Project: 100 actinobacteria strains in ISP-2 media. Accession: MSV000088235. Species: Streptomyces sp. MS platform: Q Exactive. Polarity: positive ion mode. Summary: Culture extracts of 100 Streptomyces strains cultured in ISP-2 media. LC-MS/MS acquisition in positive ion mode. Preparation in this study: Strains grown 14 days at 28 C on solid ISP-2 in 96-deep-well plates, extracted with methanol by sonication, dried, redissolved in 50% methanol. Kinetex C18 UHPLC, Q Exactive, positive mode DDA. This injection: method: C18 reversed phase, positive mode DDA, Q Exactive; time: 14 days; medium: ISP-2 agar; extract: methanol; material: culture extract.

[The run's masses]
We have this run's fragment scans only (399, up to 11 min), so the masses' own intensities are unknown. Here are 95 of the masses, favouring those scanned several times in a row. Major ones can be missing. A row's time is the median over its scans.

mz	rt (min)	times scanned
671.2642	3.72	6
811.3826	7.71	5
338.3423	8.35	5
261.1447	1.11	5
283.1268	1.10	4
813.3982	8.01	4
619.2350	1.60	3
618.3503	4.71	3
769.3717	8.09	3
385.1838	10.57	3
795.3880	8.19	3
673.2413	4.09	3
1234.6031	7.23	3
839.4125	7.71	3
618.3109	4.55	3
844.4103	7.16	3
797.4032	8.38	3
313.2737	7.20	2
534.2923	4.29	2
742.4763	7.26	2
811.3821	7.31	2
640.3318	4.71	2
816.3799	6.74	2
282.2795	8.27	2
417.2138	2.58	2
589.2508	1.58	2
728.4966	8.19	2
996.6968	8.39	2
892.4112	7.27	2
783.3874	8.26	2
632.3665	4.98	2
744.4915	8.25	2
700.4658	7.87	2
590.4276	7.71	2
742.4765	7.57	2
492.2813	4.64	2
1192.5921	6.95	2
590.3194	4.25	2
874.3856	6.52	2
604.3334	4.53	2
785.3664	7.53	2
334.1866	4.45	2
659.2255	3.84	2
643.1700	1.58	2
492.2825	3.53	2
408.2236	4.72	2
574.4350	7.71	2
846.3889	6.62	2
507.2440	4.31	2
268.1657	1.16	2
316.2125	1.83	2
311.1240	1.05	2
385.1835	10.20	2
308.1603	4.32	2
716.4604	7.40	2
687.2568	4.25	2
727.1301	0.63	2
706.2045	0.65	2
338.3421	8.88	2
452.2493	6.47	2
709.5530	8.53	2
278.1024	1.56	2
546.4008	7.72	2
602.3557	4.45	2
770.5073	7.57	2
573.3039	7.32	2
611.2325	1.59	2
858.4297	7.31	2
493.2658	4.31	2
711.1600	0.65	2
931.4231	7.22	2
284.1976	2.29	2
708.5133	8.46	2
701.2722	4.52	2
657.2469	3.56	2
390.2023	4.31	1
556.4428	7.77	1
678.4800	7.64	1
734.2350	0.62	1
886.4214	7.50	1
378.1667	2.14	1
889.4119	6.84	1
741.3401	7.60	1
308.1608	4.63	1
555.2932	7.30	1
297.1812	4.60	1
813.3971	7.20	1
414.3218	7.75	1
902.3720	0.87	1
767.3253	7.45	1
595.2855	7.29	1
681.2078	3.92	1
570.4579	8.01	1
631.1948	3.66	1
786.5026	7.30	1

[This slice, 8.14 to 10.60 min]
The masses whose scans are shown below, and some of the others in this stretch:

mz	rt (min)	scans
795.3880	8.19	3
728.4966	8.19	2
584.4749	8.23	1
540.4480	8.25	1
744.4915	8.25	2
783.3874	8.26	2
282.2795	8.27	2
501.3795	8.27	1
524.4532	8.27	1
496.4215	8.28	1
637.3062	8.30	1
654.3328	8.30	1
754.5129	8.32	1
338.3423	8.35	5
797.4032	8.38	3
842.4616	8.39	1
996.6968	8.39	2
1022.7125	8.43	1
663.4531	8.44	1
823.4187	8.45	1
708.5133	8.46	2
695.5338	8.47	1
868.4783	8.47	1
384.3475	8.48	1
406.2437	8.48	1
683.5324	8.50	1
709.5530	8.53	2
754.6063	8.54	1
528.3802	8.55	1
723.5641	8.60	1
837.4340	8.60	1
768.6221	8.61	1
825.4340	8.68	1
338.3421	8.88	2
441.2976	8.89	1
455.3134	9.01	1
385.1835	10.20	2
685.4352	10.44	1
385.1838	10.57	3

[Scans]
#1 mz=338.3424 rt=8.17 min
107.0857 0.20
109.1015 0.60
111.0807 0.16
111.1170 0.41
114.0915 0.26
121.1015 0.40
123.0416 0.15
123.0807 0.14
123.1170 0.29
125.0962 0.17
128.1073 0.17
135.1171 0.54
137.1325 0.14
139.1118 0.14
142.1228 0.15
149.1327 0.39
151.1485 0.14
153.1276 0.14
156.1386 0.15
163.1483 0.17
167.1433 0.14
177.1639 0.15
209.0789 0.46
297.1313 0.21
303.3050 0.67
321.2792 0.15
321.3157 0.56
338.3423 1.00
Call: C22H43NO, [M+H]+: FA 22:1 amide or an isomer (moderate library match). Class: fatty acid amide.
Peak assignments: 107.0857: C8H11+ | 109.1015: C8H13+ | 111.1170: C8H15+ | 114.0915: C6H12NO+ | 121.1015: C9H13+ | 123.1170: C9H15+ | 125.0962: C8H13O+ | 128.1073: C7H14NO+ | 135.1171: C10H15+ | 137.1325: C10H17+ | 139.1118: C9H15O+ | 142.1228: C8H16NO+ | 149.1327: C11H17+ | 153.1276: C10H17O+ | 156.1386: C9H18NO+ | 163.1483: C12H19+ | 167.1433: C11H19O+ | 177.1639: C13H21+ | 303.3050: C22H39+ loss of H2O + NH3 | 321.3157: C22H41O+ loss of NH3 | 338.3423: C22H44NO+ (precursor)

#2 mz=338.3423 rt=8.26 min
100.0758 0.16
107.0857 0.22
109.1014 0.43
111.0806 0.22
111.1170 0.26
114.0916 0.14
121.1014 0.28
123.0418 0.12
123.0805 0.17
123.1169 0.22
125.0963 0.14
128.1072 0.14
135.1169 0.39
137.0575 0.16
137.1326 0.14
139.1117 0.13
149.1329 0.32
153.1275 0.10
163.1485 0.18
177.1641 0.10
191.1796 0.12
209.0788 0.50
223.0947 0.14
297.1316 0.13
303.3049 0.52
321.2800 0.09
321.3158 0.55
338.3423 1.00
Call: A weak lead: FA 22:1 amide, C22H43NO, [M+H]+. (p = 0.59).
Peak assignments: 100.0758: C5H10NO+ | 107.0857: C8H11+ | 109.1014: C8H13+ | 111.0806: C7H11O+ | 111.1170: C8H15+ | 114.0916: C6H12NO+ | 121.1014: C9H13+ | 123.0805: C8H11O+ | 123.1169: C9H15+ | 125.0963: C8H13O+ | 128.1072: C7H14NO+ | 135.1169: C10H15+ | 137.1326: C10H17+ | 139.1117: C9H15O+ | 149.1329: C11H17+ | 153.1275: C10H17O+ | 163.1485: C12H19+ | 177.1641: C13H21+ | 303.3049: C22H39+ loss of H2O + NH3 | 321.3158: C22H41O+ loss of NH3 | 338.3423: C22H44NO+ (precursor)

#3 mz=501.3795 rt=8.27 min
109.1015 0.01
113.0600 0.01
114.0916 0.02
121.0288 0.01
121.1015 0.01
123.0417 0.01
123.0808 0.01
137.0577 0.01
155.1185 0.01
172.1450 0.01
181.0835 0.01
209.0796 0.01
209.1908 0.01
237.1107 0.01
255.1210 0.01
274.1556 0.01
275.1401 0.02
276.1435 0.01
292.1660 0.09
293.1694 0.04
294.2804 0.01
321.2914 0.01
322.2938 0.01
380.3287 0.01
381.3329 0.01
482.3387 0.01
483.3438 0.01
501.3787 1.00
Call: Fragments with one fitting formula: 155.1185 C8H15N2O+, 123.0808 C8H11O+, 121.1015 C9H13+, 114.0916 C6H12NO+, 113.0600 C6H9O2+, 109.1015 C8H13+. No confident formula. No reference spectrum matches.

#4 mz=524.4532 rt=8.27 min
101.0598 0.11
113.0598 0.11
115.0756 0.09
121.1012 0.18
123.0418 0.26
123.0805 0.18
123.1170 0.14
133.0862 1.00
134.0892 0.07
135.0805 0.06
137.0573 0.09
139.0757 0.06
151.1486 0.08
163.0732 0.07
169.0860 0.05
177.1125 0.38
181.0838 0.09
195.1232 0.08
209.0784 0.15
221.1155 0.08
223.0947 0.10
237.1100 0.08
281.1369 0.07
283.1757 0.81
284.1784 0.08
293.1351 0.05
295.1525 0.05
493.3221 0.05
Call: Best ion formula, uncertain: C28H62NO7+. (p = 0.68).
Ranked candidates for C28H58O7 [M+NH4]+: CCCCCCCCCCCCCCCCOCCOCCOCCOCCOCCOCCO, p=0.37 | CCCCCCCCCCCCCCC(C)OCCOCCOCCOCCOCCOCCO (in silico), p=0.03 | something else, p=0.60
Peak assignments: 101.0598: C5H9O2+ | 113.0598: C6H9O2+ | 115.0756: C6H11O2+ | 121.1012: C9H13+ | 123.0805: C8H11O+ | 123.1170: C9H15+ | 135.0805: C9H11O+ | 139.0757: C8H11O2+ | 151.1486: C11H19+ | 169.0860: C9H13O3+ | 195.1232: C8H19O5+ | 283.1757: C12H27O7+

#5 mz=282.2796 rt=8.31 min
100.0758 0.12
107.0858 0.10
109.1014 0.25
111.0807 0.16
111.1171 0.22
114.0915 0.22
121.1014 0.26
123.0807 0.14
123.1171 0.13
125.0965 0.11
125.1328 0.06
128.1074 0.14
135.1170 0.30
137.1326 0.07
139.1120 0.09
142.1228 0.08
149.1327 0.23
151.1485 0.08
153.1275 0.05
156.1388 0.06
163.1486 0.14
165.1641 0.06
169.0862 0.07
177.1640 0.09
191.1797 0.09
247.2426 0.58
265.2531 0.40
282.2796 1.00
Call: A weak lead: FA 18:1 amide, C18H35NO, [M+H]+. (p = 0.52).
Peak assignments: 100.0758: C5H10NO+ | 107.0858: C8H11+ | 109.1014: C8H13+ | 111.0807: C7H11O+ | 111.1171: C8H15+ | 114.0915: C6H12NO+ | 121.1014: C9H13+ | 123.0807: C8H11O+ | 123.1171: C9H15+ | 125.0965: C8H13O+ | 125.1328: C9H17+ | 128.1074: C7H14NO+ | 135.1170: C10H15+ | 137.1326: C10H17+ | 139.1120: C9H15O+ | 142.1228: C8H16NO+ | 149.1327: C11H17+ | 151.1485: C11H19+ | 153.1275: C10H17O+ | 156.1388: C9H18NO+ | 165.1641: C12H21+ | 247.2426: C18H31+ loss of H2O + NH3 | 265.2531: C18H33O+ loss of NH3 | 282.2796: C18H36NO+ (precursor)

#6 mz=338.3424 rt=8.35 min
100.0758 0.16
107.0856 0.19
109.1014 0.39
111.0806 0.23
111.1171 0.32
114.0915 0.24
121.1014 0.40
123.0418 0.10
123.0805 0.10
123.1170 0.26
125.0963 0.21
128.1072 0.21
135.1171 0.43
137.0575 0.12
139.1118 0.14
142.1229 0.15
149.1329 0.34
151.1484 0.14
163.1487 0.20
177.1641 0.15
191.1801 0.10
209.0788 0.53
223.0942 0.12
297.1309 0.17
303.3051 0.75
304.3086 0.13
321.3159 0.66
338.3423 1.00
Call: A weak lead: FA 22:1 amide, C22H43NO, [M+H]+. (p = 0.59).
Peak assignments: 100.0758: C5H10NO+ | 107.0856: C8H11+ | 109.1014: C8H13+ | 111.0806: C7H11O+ | 111.1171: C8H15+ | 114.0915: C6H12NO+ | 121.1014: C9H13+ | 123.0805: C8H11O+ | 123.1170: C9H15+ | 125.0963: C8H13O+ | 128.1072: C7H14NO+ | 135.1171: C10H15+ | 139.1118: C9H15O+ | 142.1229: C8H16NO+ | 149.1329: C11H17+ | 151.1484: C11H19+ | 163.1487: C12H19+ | 177.1641: C13H21+ | 303.3051: C22H39+ loss of H2O + NH3 | 321.3159: C22H41O+ loss of NH3 | 338.3423: C22H44NO+ (precursor)

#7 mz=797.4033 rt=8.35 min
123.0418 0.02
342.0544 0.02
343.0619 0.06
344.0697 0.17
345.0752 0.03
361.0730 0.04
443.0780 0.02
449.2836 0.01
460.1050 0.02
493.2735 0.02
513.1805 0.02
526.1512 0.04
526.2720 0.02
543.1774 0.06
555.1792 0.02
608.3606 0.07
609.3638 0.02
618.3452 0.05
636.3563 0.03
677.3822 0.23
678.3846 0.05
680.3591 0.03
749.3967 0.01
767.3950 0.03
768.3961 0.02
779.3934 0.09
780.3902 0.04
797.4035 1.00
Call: Mass differences fit H2O to 779.3934, CH2O to 767.3950. No confident formula. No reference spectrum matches.

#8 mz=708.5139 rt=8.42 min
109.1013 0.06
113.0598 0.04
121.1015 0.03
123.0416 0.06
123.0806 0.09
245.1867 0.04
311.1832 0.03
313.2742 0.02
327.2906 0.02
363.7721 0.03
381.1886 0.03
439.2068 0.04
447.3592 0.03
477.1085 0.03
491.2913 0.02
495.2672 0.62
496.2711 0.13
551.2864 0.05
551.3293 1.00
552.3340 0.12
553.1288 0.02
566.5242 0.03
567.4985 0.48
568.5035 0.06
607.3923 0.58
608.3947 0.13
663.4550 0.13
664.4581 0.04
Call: Best ion formula, uncertain: C37H75NO9P+. This scan alone may not settle the call.

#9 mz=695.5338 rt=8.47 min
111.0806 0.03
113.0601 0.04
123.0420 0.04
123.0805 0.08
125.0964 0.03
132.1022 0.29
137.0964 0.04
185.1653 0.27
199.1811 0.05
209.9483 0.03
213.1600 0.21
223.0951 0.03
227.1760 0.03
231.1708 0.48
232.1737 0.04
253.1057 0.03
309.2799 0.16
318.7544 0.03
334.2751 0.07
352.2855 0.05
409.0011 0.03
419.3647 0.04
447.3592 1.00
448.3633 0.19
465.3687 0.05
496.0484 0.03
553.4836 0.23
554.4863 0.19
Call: Fragments with one fitting formula: 132.1022 C6H14NO2+, 123.0805 C8H11O+. No confident formula. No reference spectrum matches.

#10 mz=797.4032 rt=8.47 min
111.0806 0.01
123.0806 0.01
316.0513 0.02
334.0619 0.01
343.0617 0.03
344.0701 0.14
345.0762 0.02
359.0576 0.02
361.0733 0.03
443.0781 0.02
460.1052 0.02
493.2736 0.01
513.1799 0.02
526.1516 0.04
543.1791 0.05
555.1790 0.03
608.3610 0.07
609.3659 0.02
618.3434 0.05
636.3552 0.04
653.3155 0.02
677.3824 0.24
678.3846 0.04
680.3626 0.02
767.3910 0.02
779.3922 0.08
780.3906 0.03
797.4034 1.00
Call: Mass differences fit H2O to 779.3922. Fragments with one fitting formula: 123.0806 C8H11O+, 111.0806 C7H11O+. No confident formula. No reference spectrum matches.

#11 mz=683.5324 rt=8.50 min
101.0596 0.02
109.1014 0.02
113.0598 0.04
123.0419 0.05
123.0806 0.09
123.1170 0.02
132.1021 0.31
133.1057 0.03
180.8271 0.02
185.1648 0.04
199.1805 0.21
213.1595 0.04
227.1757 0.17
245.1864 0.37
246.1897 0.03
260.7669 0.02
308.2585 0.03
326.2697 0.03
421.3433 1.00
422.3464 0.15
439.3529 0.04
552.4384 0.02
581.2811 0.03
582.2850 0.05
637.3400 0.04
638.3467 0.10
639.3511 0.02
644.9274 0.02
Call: Best ion formula, uncertain: C37H71N4O7+. (p = 0.63).
Peak assignments: 123.0806: C8H11O+ | 132.1021: C6H14NO2+ | 185.1648: C10H21N2O+ | 199.1805: C11H23N2O+ | 227.1757: C12H23N2O2+ | 245.1864: C12H25N2O3+ | 421.3433: C25H45N2O3+ | 439.3529: C25H47N2O4+

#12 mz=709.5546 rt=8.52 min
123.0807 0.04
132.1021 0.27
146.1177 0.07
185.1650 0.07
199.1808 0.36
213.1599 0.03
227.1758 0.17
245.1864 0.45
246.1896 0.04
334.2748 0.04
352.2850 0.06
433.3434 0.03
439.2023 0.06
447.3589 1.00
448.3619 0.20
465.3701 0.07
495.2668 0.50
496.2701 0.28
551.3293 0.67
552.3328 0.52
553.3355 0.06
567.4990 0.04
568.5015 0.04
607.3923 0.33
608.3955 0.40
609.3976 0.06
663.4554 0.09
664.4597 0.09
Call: Fragments with one fitting formula: 146.1177 C7H16NO2+, 132.1021 C6H14NO2+. No confident formula. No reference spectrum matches.

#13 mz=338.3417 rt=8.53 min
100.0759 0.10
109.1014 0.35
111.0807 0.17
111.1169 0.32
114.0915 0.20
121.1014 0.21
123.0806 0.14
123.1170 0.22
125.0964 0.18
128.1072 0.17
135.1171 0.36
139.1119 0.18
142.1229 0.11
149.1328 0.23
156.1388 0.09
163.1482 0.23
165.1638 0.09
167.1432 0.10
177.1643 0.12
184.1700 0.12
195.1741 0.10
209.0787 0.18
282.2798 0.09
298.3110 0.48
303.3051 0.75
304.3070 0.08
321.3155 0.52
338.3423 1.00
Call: Tentative: FA 22:1 amide (C22H43NO, [M+H]+). (fatty acid amide).
Peak assignments: 109.1014: C8H13+ | 111.1169: C8H15+ | 114.0915: C6H12NO+ | 121.1014: C9H13+ | 123.1170: C9H15+ | 128.1072: C7H14NO+ | 135.1171: C10H15+ | 139.1119: C9H15O+ | 142.1229: C8H16NO+ | 149.1328: C11H17+ | 156.1388: C9H18NO+ | 163.1482: C12H19+ | 165.1638: C12H21+ | 167.1432: C11H19O+ | 177.1643: C13H21+ | 184.1700: C11H22NO+ | 195.1741: C13H23O+ | 282.2798: C18H36NO+ loss of C4H8 | 303.3051: C22H39+ loss of H2O + NH3 | 321.3155: C22H41O+ loss of NH3 | 338.3423: C22H44NO+ (precursor)

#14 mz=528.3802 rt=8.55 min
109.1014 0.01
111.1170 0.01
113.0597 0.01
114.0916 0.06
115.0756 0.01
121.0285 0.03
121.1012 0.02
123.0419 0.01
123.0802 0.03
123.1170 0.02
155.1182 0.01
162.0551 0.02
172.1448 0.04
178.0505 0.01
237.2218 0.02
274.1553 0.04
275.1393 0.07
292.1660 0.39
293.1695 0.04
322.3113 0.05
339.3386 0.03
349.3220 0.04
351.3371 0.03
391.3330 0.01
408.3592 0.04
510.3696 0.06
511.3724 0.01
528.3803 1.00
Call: Best ion formula, uncertain: C31H50N3O4+. (p = 0.60).
Peak assignments: 114.0916: C6H12NO+ | 121.0285: C7H5O2+ | 121.1012: C9H13+ | 123.0802: C8H11O+ | 123.1170: C9H15+ | 162.0551: C9H8NO2+ | 172.1448: C8H18N3O+ | 237.2218: C16H29O+ | 274.1553: C15H20N3O2+ | 275.1393: C15H19N2O3+ | 292.1660: C15H22N3O3+ | 322.3113: C21H40NO+ | 339.3386: C21H43N2O+ | 349.3220: C22H41N2O+ | 351.3371: C22H43N2O+ | 408.3592: C24H46N3O2+ | 510.3696: C31H48N3O3+ loss of H2O | 528.3803: C31H50N3O4+ (precursor)

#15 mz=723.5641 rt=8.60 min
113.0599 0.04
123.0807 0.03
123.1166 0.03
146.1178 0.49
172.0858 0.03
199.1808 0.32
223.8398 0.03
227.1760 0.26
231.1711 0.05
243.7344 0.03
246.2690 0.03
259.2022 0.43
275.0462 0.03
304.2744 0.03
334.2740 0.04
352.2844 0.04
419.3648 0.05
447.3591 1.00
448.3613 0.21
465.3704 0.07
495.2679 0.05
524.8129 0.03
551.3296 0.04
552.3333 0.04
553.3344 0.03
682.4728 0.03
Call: Fragments with one fitting formula: 146.1178 C7H16NO2+. Tentative formulas, best first: C38H80N2O8P+, score 0.42. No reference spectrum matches.

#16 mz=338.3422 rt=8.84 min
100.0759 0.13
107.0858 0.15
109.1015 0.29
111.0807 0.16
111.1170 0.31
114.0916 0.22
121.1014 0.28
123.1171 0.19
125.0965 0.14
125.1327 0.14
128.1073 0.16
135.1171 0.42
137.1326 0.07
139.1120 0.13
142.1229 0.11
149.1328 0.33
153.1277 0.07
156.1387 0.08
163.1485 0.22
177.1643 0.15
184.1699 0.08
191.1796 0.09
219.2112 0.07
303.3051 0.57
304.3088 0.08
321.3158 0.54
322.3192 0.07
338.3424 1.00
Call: FA 22:1 amide, C22H43NO, [M+H]+ (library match).
Peak assignments: 109.1015: C8H13+ | 111.1170: C8H15+ | 114.0916: C6H12NO+ | 121.1014: C9H13+ | 123.1171: C9H15+ | 125.1327: C9H17+ | 128.1073: C7H14NO+ | 135.1171: C10H15+ | 137.1326: C10H17+ | 139.1120: C9H15O+ | 142.1229: C8H16NO+ | 149.1328: C11H17+ | 153.1277: C10H17O+ | 156.1387: C9H18NO+ | 163.1485: C12H19+ | 177.1643: C13H21+ | 184.1699: C11H22NO+ | 303.3051: C22H39+ loss of H2O + NH3 | 321.3158: C22H41O+ loss of NH3 | 338.3424: C22H44NO+ (precursor)

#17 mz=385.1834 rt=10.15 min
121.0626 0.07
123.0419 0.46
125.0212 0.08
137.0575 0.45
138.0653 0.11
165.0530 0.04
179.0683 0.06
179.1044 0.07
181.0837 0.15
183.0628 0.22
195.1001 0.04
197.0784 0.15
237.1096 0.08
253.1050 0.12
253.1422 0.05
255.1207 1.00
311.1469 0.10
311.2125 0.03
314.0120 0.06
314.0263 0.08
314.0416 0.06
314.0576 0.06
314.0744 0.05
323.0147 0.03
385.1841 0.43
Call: Best ion formula, uncertain: C17H30NaO8+. (p = 0.60).
Peak assignments: 121.0626: C6H10NaO+ | 123.0419: C5H8NaO2+ | 125.0212: C4H6NaO3+ | 137.0575: C6H10NaO2+ | 179.0683: C8H12NaO3+ | 179.1044: C9H16NaO2+ | 181.0837: C8H14NaO3+ | 183.0628: C7H12NaO4+ | 197.0784: C8H14NaO4+ | 237.1096: C11H18NaO4+ | 253.1050: C11H18NaO5+ | 253.1422: C12H22NaO4+ | 255.1207: C11H20NaO5+ | 311.1469: C14H24NaO6+ loss of C3H6O2 | 385.1841: C17H30NaO8+ (precursor)

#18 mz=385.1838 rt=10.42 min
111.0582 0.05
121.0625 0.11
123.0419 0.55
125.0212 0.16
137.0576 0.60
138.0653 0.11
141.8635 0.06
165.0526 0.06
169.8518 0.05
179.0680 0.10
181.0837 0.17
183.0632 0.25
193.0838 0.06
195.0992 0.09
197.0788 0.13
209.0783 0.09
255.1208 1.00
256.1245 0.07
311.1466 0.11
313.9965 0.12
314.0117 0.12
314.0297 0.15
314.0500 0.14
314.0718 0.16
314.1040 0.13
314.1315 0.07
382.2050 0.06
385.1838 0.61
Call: Best ion formula, uncertain: C17H30NaO8+. (p = 0.60).
Peak assignments: 121.0625: C6H10NaO+ | 123.0419: C5H8NaO2+ | 125.0212: C4H6NaO3+ | 137.0576: C6H10NaO2+ | 165.0526: C7H10NaO3+ | 179.0680: C8H12NaO3+ | 181.0837: C8H14NaO3+ | 183.0632: C7H12NaO4+ | 193.0838: C9H14NaO3+ | 195.0992: C9H16NaO3+ | 197.0788: C8H14NaO4+ | 209.0783: C9H14NaO4+ | 255.1208: C11H20NaO5+ | 311.1466: C14H24NaO6+ loss of C3H6O2 | 385.1838: C17H30NaO8+ (precursor)

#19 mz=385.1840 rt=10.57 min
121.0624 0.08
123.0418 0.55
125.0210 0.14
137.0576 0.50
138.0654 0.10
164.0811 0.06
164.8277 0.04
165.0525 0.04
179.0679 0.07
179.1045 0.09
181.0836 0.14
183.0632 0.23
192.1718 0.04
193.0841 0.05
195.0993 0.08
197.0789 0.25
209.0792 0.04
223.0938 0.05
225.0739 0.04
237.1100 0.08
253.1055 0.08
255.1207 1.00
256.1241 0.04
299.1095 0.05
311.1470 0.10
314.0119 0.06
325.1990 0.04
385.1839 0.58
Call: Best ion formula, uncertain: C17H30NaO8+. (p = 0.60).
Peak assignments: 121.0624: C6H10NaO+ | 123.0418: C5H8NaO2+ | 125.0210: C4H6NaO3+ | 137.0576: C6H10NaO2+ | 165.0525: C7H10NaO3+ | 179.0679: C8H12NaO3+ | 179.1045: C9H16NaO2+ | 181.0836: C8H14NaO3+ | 183.0632: C7H12NaO4+ | 193.0841: C9H14NaO3+ | 195.0993: C9H16NaO3+ | 197.0789: C8H14NaO4+ | 223.0938: C10H16NaO4+ | 237.1100: C11H18NaO4+ | 253.1055: C11H18NaO5+ | 255.1207: C11H20NaO5+ | 299.1095: C12H20NaO7+ loss of C5H10O | 311.1470: C14H24NaO6+ loss of C3H6O2 | 385.1839: C17H30NaO8+ (precursor)

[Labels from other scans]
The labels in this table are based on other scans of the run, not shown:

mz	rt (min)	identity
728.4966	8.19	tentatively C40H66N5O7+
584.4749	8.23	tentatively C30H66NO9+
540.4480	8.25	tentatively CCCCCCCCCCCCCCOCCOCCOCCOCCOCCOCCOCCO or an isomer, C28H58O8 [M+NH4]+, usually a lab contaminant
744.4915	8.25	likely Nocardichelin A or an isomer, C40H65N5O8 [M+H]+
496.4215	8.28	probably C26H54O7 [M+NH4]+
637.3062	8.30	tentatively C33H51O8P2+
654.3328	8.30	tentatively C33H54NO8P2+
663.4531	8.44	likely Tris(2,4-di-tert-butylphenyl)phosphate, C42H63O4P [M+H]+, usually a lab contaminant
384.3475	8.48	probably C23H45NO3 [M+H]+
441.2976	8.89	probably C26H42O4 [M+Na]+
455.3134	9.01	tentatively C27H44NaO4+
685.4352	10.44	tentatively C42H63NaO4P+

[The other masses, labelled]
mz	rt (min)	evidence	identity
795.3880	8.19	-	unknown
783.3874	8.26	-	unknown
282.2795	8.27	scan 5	tentatively FA 18:1 amide, C18H35NO [M+H]+, usually a lab contaminant
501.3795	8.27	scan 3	unknown
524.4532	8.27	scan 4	tentatively C28H62NO7+
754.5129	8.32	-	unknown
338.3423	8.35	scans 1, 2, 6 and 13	tentatively FA 22:1 amide or an isomer, C22H43NO [M+H]+, usually a lab contaminant
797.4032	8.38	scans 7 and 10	unknown
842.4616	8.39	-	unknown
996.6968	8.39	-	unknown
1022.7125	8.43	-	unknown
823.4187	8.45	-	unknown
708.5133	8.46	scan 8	tentatively C37H75NO9P+
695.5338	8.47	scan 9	unknown
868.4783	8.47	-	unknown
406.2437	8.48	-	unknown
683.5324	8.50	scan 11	tentatively C37H71N4O7+
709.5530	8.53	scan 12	unknown
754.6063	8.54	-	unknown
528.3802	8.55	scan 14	tentatively C31H50N3O4+
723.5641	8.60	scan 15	unknown
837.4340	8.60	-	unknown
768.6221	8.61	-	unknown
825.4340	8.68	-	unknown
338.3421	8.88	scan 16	putatively FA 22:1 amide, C22H43NO [M+H]+, usually a lab contaminant
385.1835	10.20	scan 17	tentatively C17H30NaO8+
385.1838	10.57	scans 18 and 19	tentatively C17H30NaO8+